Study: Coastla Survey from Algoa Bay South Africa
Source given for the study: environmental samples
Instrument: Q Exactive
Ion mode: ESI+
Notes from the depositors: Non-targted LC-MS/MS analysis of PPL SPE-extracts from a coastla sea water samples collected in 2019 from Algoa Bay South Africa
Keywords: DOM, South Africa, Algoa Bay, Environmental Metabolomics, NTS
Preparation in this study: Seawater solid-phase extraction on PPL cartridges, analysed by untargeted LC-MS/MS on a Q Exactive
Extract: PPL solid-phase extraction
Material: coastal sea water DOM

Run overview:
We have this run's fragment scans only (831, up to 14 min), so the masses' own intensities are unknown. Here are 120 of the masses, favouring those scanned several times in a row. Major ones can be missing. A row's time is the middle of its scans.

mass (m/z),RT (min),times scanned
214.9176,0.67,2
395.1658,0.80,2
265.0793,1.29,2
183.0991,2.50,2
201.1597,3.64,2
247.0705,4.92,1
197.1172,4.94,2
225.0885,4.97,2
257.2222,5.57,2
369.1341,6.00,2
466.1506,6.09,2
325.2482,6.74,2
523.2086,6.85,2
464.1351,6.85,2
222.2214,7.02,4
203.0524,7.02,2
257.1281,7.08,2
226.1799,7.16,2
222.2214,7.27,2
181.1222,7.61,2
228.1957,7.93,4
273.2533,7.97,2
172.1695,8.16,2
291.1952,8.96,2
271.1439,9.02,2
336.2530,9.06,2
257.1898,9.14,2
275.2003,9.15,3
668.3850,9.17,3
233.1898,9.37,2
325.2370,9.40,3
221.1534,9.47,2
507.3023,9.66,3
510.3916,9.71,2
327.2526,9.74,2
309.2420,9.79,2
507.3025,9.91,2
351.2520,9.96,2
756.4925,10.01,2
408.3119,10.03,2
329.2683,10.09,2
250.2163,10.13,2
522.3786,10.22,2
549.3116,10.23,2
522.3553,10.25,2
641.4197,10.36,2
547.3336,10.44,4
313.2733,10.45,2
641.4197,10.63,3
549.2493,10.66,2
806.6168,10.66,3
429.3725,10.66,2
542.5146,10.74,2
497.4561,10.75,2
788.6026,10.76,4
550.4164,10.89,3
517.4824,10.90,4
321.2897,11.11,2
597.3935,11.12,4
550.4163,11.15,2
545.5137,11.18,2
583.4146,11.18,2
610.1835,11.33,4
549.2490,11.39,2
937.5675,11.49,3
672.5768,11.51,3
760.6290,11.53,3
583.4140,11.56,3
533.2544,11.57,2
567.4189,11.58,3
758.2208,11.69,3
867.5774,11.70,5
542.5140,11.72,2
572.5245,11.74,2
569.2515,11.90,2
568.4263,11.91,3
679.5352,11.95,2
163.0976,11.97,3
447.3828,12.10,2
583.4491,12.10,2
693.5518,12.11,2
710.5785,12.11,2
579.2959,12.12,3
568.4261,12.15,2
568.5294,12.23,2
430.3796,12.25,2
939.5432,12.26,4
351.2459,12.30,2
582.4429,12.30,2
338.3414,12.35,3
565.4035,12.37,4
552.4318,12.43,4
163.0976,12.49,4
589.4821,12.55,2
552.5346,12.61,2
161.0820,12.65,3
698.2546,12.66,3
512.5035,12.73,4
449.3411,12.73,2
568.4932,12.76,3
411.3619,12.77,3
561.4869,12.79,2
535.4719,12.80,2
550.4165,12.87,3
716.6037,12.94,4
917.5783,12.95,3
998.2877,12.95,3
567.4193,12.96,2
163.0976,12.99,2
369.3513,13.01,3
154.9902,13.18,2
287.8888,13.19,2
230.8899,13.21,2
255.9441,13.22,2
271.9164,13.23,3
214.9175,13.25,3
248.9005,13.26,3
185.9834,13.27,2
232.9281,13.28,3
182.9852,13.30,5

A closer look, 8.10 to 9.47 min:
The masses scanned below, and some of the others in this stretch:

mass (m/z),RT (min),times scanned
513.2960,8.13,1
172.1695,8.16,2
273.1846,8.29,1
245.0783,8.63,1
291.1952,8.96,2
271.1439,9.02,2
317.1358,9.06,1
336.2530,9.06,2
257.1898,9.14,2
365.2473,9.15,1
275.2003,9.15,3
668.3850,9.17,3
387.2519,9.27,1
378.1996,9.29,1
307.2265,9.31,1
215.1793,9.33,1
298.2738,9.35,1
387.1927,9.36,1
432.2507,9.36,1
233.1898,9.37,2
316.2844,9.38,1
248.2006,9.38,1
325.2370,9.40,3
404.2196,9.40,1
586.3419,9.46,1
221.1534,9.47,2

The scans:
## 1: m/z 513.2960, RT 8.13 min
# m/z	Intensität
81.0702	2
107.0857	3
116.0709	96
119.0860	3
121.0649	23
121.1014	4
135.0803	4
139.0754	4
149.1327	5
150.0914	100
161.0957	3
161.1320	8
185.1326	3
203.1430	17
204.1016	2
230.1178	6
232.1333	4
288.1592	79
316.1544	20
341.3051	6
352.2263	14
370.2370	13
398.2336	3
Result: Likely formula C29H40N2O6 ([M+H]+, ion C29H41N2O6+).
Assigned peaks:
116.0709: C5H10NO2+
121.0649: C8H9O+
135.0803: C9H11O+
149.1327: C11H17+
150.0914: C9H12NO+
161.1320: C12H17+
203.1430: C14H19O+
230.1178: C14H16NO2+
288.1592: C17H22NO3+
316.1544: C18H22NO4+

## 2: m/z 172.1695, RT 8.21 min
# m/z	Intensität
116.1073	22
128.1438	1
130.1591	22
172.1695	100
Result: Likely formula C10H21NO ([M+H]+, ion C10H22NO+).
Assigned peaks:
116.1073: C6H14NO+
130.1591: C8H20N+
172.1695: C10H22NO+ (precursor)
Chance of each structure for C10H21NO [M+H]+:
0.42 N,N-Dibutylacetamide, CCCCN(CCCC)C(C)=O
0.58 something else

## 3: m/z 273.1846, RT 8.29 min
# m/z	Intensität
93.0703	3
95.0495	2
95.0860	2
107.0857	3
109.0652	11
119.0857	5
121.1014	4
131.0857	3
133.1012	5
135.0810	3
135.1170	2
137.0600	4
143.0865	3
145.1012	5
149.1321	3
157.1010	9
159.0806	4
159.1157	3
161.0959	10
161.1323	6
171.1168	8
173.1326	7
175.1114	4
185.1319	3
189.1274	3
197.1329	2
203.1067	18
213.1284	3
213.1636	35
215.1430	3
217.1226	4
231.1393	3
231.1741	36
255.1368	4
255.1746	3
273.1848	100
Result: Composition C18H25O2+; not identified further.
Assigned peaks:
93.0703: C7H9+
95.0495: C6H7O+
95.0860: C7H11+
107.0857: C8H11+
109.0652: C7H9O+
119.0857: C9H11+
131.0857: C10H11+
133.1012: C10H13+
135.0810: C9H11O+
135.1170: C10H15+
137.0600: C8H9O2+
143.0865: C11H11+
145.1012: C11H13+
149.1321: C11H17+
157.1010: C12H13+
159.0806: C11H11O+
161.0959: C11H13O+
161.1323: C12H17+
171.1168: C13H15+
173.1326: C13H17+
175.1114: C12H15O+
185.1319: C14H17+
189.1274: C13H17O+
197.1329: C15H17+
203.1067: C13H15O2+
213.1284: C15H17O+
213.1636: C16H21+
215.1430: C15H19O+
217.1226: C14H17O2+
231.1393: C15H19O2+
231.1741: C16H23O+
255.1746: C18H23O+
273.1848: C18H25O2+ (precursor)

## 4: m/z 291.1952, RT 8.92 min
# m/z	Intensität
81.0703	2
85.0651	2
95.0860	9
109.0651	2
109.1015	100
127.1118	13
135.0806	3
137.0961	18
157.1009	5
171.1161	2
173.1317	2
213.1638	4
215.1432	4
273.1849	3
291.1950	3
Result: Composition C18H27O3+; not identified further.
Assigned peaks:
95.0860: C7H11+
109.1015: C8H13+
127.1118: C8H15O+
137.0961: C9H13O+
157.1009: C12H13+
291.1950: C18H27O3+ (precursor)

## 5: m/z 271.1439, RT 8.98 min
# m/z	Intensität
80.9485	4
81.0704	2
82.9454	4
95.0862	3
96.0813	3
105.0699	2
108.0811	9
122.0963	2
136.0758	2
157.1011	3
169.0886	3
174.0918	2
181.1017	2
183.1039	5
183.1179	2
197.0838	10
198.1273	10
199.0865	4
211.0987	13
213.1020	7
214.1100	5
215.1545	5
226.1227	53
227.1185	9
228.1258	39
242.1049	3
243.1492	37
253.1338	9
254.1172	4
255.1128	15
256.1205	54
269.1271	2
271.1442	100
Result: Likely formula C16H18N2O2 ([M+H]+, ion C16H19N2O2+).
Assigned peaks:
95.0862: C7H11+
96.0813: C6H10N+
108.0811: C7H10N+
157.1011: C12H13+
174.0918: C11H12NO+
183.1179: C14H15+
197.0838: C13H11NO+•
198.1273: C14H16N+
199.0865: C12H11N2O+
211.0987: C14H13NO+•
213.1020: C13H13N2O+
215.1545: C14H19N2+
226.1227: C15H16NO+
227.1185: C14H15N2O+
228.1258: C14H16N2O+•
243.1492: C15H19N2O+
253.1338: C16H17N2O+
254.1172: C16H16NO2+
255.1128: C15H15N2O2+
256.1205: C15H16N2O2+•
271.1442: C16H19N2O2+ (precursor)

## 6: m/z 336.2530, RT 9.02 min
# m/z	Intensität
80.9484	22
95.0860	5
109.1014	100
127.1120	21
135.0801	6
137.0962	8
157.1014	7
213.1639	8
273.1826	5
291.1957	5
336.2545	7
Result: Likely formula C20H30O3 ([M+NH4]+, ion C20H34NO3+).
Assigned peaks:
95.0860: C7H11+
109.1014: C8H13+
127.1120: C8H15O+
135.0801: C9H11O+
137.0962: C9H13O+
157.1014: C12H13+
291.1957: C18H27O3+
336.2545: C20H34NO3+ (precursor)

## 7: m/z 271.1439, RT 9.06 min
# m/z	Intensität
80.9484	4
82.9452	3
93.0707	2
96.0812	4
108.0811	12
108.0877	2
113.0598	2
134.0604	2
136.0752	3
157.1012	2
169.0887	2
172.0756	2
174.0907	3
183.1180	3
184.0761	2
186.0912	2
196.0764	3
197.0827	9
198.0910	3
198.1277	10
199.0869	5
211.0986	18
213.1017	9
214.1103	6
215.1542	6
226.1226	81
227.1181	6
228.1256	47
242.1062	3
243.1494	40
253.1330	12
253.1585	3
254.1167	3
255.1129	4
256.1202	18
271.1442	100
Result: Likely formula C16H18N2O2 ([M+H]+, ion C16H19N2O2+).
Assigned peaks:
96.0812: C6H10N+
108.0811: C7H10N+
198.1277: C14H16N+
199.0869: C12H11N2O+
211.0986: C14H13NO+•
215.1542: C14H19N2+
226.1226: C15H16NO+
227.1181: C14H15N2O+
228.1256: C14H16N2O+•
243.1494: C15H19N2O+
255.1129: C15H15N2O2+
256.1202: C15H16N2O2+•
271.1442: C16H19N2O2+ (precursor)

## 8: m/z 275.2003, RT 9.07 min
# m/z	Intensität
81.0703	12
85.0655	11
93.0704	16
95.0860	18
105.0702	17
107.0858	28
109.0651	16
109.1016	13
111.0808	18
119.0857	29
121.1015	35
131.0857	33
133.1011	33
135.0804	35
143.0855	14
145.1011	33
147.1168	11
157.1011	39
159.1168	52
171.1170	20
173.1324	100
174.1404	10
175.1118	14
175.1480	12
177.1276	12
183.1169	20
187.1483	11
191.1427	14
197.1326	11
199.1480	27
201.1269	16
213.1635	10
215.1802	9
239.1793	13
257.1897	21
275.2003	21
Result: Composition C18H27O2+; not identified further. Likely class: Prenol lipids.
Assigned peaks:
81.0703: C6H9+
85.0655: C5H9O+
93.0704: C7H9+
95.0860: C7H11+
105.0702: C8H9+
107.0858: C8H11+
109.0651: C7H9O+
109.1016: C8H13+
111.0808: C7H11O+
119.0857: C9H11+
131.0857: C10H11+
133.1011: C10H13+
135.0804: C9H11O+
143.0855: C11H11+
145.1011: C11H13+
147.1168: C11H15+
157.1011: C12H13+
159.1168: C12H15+
171.1170: C13H15+
173.1324: C13H17+
174.1404: C13H18+•
175.1118: C12H15O+
175.1480: C13H19+
177.1276: C12H17O+
187.1483: C14H19+
191.1427: C13H19O+
197.1326: C15H17+
199.1480: C15H19+
201.1269: C14H17O+
213.1635: C16H21+
215.1802: C16H23+
239.1793: C18H23+
257.1897: C18H25O+
275.2003: C18H27O2+ (precursor)

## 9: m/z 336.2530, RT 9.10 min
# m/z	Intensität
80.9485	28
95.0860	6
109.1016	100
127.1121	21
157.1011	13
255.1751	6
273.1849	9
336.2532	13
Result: Likely formula C20H30O3 ([M+NH4]+, ion C20H34NO3+).
Assigned peaks:
95.0860: C7H11+
109.1016: C8H13+
127.1121: C8H15O+
157.1011: C12H13+
255.1751: C18H23O+
273.1849: C18H25O2+
336.2532: C20H34NO3+ (precursor)

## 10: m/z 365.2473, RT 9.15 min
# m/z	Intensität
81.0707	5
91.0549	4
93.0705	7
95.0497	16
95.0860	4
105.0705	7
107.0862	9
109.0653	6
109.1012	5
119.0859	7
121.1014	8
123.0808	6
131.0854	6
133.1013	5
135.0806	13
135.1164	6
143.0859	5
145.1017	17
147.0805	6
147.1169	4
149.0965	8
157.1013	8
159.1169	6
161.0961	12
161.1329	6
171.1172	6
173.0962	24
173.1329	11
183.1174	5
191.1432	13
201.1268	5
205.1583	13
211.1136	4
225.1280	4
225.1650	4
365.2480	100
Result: Composition C25H33O2+; not identified further.
Assigned peaks:
81.0707: C6H9+
91.0549: C7H7+
93.0705: C7H9+
95.0497: C6H7O+
95.0860: C7H11+
105.0705: C8H9+
107.0862: C8H11+
109.0653: C7H9O+
109.1012: C8H13+
119.0859: C9H11+
123.0808: C8H11O+
131.0854: C10H11+
133.1013: C10H13+
135.0806: C9H11O+
135.1164: C10H15+
143.0859: C11H11+
145.1017: C11H13+
147.0805: C10H11O+
147.1169: C11H15+
149.0965: C10H13O+
157.1013: C12H13+
159.1169: C12H15+
161.0961: C11H13O+
161.1329: C12H17+
171.1172: C13H15+
173.0962: C12H13O+
173.1329: C13H17+
183.1174: C14H15+
191.1432: C13H19O+
201.1268: C14H17O+
205.1583: C14H21O+
225.1280: C16H17O+
225.1650: C17H21+
365.2480: C25H33O2+ (precursor)

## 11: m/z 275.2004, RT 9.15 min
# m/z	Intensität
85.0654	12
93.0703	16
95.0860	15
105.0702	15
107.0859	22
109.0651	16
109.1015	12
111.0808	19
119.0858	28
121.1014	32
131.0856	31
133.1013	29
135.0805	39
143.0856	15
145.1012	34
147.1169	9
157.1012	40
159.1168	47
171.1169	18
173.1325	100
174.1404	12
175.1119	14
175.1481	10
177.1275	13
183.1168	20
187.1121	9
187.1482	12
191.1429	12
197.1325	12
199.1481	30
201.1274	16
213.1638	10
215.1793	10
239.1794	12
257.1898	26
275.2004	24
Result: Composition C18H27O2+; not identified further. Likely class: Prenol lipids.
Assigned peaks:
85.0654: C5H9O+
93.0703: C7H9+
95.0860: C7H11+
105.0702: C8H9+
107.0859: C8H11+
109.0651: C7H9O+
109.1015: C8H13+
111.0808: C7H11O+
119.0858: C9H11+
131.0856: C10H11+
133.1013: C10H13+
135.0805: C9H11O+
143.0856: C11H11+
145.1012: C11H13+
147.1169: C11H15+
157.1012: C12H13+
159.1168: C12H15+
171.1169: C13H15+
173.1325: C13H17+
174.1404: C13H18+•
175.1119: C12H15O+
175.1481: C13H19+
177.1275: C12H17O+
187.1121: C13H15O+
187.1482: C14H19+
191.1429: C13H19O+
197.1325: C15H17+
199.1481: C15H19+
201.1274: C14H17O+
213.1638: C16H21+
215.1793: C16H23+
239.1794: C18H23+
257.1898: C18H25O+
275.2004: C18H27O2+ (precursor)

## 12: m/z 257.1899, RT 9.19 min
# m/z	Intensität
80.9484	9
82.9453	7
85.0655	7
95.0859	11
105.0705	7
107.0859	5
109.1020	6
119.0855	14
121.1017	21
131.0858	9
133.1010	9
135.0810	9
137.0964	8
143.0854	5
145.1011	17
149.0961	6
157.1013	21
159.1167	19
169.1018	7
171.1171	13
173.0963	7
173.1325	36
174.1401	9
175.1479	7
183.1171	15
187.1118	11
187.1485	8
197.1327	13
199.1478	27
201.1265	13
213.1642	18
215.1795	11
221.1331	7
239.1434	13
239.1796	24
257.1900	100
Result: Composition C18H25O+; not identified further.
Assigned peaks:
85.0655: C5H9O+
95.0859: C7H11+
105.0705: C8H9+
107.0859: C8H11+
109.1020: C8H13+
119.0855: C9H11+
131.0858: C10H11+
133.1010: C10H13+
135.0810: C9H11O+
137.0964: C9H13O+
143.0854: C11H11+
145.1011: C11H13+
149.0961: C10H13O+
157.1013: C12H13+
159.1167: C12H15+
169.1018: C13H13+
171.1171: C13H15+
173.0963: C12H13O+
173.1325: C13H17+
174.1401: C13H18+•
175.1479: C13H19+
183.1171: C14H15+
187.1118: C13H15O+
187.1485: C14H19+
197.1327: C15H17+
199.1478: C15H19+
213.1642: C16H21+
215.1795: C16H23+
239.1796: C18H23+
257.1900: C18H25O+ (precursor)

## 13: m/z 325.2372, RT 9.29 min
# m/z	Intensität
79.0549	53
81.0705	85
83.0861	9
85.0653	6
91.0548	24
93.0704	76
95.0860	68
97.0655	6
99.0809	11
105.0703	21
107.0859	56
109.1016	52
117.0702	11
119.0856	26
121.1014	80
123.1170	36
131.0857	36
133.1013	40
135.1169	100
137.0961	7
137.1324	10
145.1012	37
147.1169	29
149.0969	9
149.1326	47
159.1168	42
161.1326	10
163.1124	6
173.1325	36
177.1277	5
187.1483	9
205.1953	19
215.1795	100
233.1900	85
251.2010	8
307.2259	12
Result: Composition C19H33O4+; not identified further.
Assigned peaks:
79.0549: C6H7+
81.0705: C6H9+
83.0861: C6H11+
85.0653: C5H9O+
91.0548: C7H7+
93.0704: C7H9+
95.0860: C7H11+
97.0655: C6H9O+
99.0809: C6H11O+
105.0703: C8H9+
107.0859: C8H11+
109.1016: C8H13+
117.0702: C9H9+
119.0856: C9H11+
123.1170: C9H15+
131.0857: C10H11+
133.1013: C10H13+
135.1169: C10H15+
137.0961: C9H13O+
137.1324: C10H17+
145.1012: C11H13+
147.1169: C11H15+
149.0969: C10H13O+
149.1326: C11H17+
159.1168: C12H15+
161.1326: C12H17+
163.1124: C11H15O+
173.1325: C13H17+
177.1277: C12H17O+
205.1953: C15H25+
215.1795: C16H23+
233.1900: C16H25O+
251.2010: C16H27O2+

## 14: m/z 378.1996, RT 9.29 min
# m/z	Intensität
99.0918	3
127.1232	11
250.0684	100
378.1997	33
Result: Formula candidates: C23H28N3S+, score 0.83. If C23H28N3S+: assigned ions: 250.0684 C16H12NS+, 127.1232 C7H15N2+.

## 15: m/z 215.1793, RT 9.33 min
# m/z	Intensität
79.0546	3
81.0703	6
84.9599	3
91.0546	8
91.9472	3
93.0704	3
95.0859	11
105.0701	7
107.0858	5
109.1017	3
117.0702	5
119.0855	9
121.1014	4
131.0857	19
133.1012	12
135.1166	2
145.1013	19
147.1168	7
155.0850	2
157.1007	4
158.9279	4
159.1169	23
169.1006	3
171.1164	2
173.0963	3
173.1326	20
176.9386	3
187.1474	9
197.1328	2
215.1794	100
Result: Composition C16H23+; not identified further.
Assigned peaks:
79.0546: C6H7+
81.0703: C6H9+
91.0546: C7H7+
93.0704: C7H9+
95.0859: C7H11+
105.0701: C8H9+
107.0858: C8H11+
109.1017: C8H13+
117.0702: C9H9+
119.0855: C9H11+
131.0857: C10H11+
133.1012: C10H13+
135.1166: C10H15+
145.1013: C11H13+
147.1168: C11H15+
157.1007: C12H13+
159.1169: C12H15+
171.1164: C13H15+
173.1326: C13H17+
215.1794: C16H23+ (precursor)

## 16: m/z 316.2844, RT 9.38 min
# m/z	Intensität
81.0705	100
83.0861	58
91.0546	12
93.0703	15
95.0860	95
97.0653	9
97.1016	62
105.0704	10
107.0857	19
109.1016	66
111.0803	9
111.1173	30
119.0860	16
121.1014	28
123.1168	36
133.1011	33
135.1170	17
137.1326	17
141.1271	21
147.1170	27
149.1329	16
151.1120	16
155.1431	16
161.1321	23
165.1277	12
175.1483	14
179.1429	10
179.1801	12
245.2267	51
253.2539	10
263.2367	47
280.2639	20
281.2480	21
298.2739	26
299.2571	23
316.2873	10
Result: Composition C18H38NO3+; not identified further.
Assigned peaks:
81.0705: C6H9+
83.0861: C6H11+
91.0546: C7H7+
93.0703: C7H9+
95.0860: C7H11+
97.0653: C6H9O+
97.1016: C7H13+
105.0704: C8H9+
107.0857: C8H11+
109.1016: C8H13+
111.0803: C7H11O+
111.1173: C8H15+
119.0860: C9H11+
123.1168: C9H15+
133.1011: C10H13+
135.1170: C10H15+
137.1326: C10H17+
141.1271: C9H17O+
147.1170: C11H15+
149.1329: C11H17+
151.1120: C10H15O+
155.1431: C10H19O+
161.1321: C12H17+
165.1277: C11H17O+
245.2267: C18H29+
253.2539: C17H33O+
263.2367: C18H31O+
280.2639: C18H34NO+
281.2480: C18H33O2+
298.2739: C18H36NO2+
316.2873: C18H38NO3+ (precursor)

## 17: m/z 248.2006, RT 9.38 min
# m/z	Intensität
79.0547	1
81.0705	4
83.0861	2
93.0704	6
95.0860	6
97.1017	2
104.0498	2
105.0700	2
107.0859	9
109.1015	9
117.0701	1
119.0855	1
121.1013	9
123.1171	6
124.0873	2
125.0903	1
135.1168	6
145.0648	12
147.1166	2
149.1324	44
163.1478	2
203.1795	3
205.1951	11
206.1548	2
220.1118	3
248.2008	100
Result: Composition C16H26NO+; not identified further. Likely class: Prenol lipids.
Assigned peaks:
81.0705: C6H9+
83.0861: C6H11+
93.0704: C7H9+
95.0860: C7H11+
104.0498: C7H6N+
107.0859: C8H11+
109.1015: C8H13+
123.1171: C9H15+
135.1168: C10H15+
147.1166: C11H15+
149.1324: C11H17+
203.1795: C15H23+
205.1951: C15H25+
248.2008: C16H26NO+ (precursor)

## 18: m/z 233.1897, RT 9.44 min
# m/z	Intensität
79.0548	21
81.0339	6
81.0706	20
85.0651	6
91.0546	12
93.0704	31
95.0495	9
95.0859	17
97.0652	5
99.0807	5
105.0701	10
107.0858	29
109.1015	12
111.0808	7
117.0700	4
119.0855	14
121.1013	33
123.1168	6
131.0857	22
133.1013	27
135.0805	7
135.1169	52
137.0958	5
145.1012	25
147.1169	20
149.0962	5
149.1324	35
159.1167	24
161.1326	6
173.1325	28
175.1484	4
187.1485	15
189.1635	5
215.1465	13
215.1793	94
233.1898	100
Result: Composition C16H25O+; not identified further.
Assigned peaks:
79.0548: C6H7+
81.0339: C5H5O+
81.0706: C6H9+
85.0651: C5H9O+
91.0546: C7H7+
93.0704: C7H9+
95.0495: C6H7O+
95.0859: C7H11+
97.0652: C6H9O+
99.0807: C6H11O+
105.0701: C8H9+
107.0858: C8H11+
109.1015: C8H13+
111.0808: C7H11O+
117.0700: C9H9+
119.0855: C9H11+
123.1168: C9H15+
131.0857: C10H11+
133.1013: C10H13+
135.0805: C9H11O+
135.1169: C10H15+
137.0958: C9H13O+
145.1012: C11H13+
147.1169: C11H15+
149.0962: C10H13O+
149.1324: C11H17+
159.1167: C12H15+
161.1326: C12H17+
173.1325: C13H17+
175.1484: C13H19+
187.1485: C14H19+
189.1635: C14H21+
215.1793: C16H23+
233.1898: C16H25O+ (precursor)

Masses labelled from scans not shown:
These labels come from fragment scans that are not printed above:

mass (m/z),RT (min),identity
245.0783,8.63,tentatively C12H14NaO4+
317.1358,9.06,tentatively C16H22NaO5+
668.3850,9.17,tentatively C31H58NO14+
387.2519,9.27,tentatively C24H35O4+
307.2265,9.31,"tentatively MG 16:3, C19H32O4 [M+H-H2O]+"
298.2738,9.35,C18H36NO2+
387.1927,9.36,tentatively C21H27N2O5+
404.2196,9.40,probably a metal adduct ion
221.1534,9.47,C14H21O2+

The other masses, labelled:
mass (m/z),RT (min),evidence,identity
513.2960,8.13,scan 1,probably C29H40N2O6 [M+H]+
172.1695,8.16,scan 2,probably C10H21NO [M+H]+
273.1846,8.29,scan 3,C18H25O2+
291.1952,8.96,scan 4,C18H27O3+
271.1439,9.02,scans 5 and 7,probably C16H18N2O2 [M+H]+
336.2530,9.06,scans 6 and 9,probably C20H30O3 [M+NH4]+
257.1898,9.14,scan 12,C18H25O+
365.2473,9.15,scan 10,C25H33O2+
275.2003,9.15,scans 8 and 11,C18H27O2+
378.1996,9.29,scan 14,unassigned
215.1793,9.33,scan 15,C16H23+
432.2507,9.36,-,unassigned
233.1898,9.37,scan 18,C16H25O+
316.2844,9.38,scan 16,C18H38NO3+
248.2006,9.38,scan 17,C16H26NO+
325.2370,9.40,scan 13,C19H33O4+
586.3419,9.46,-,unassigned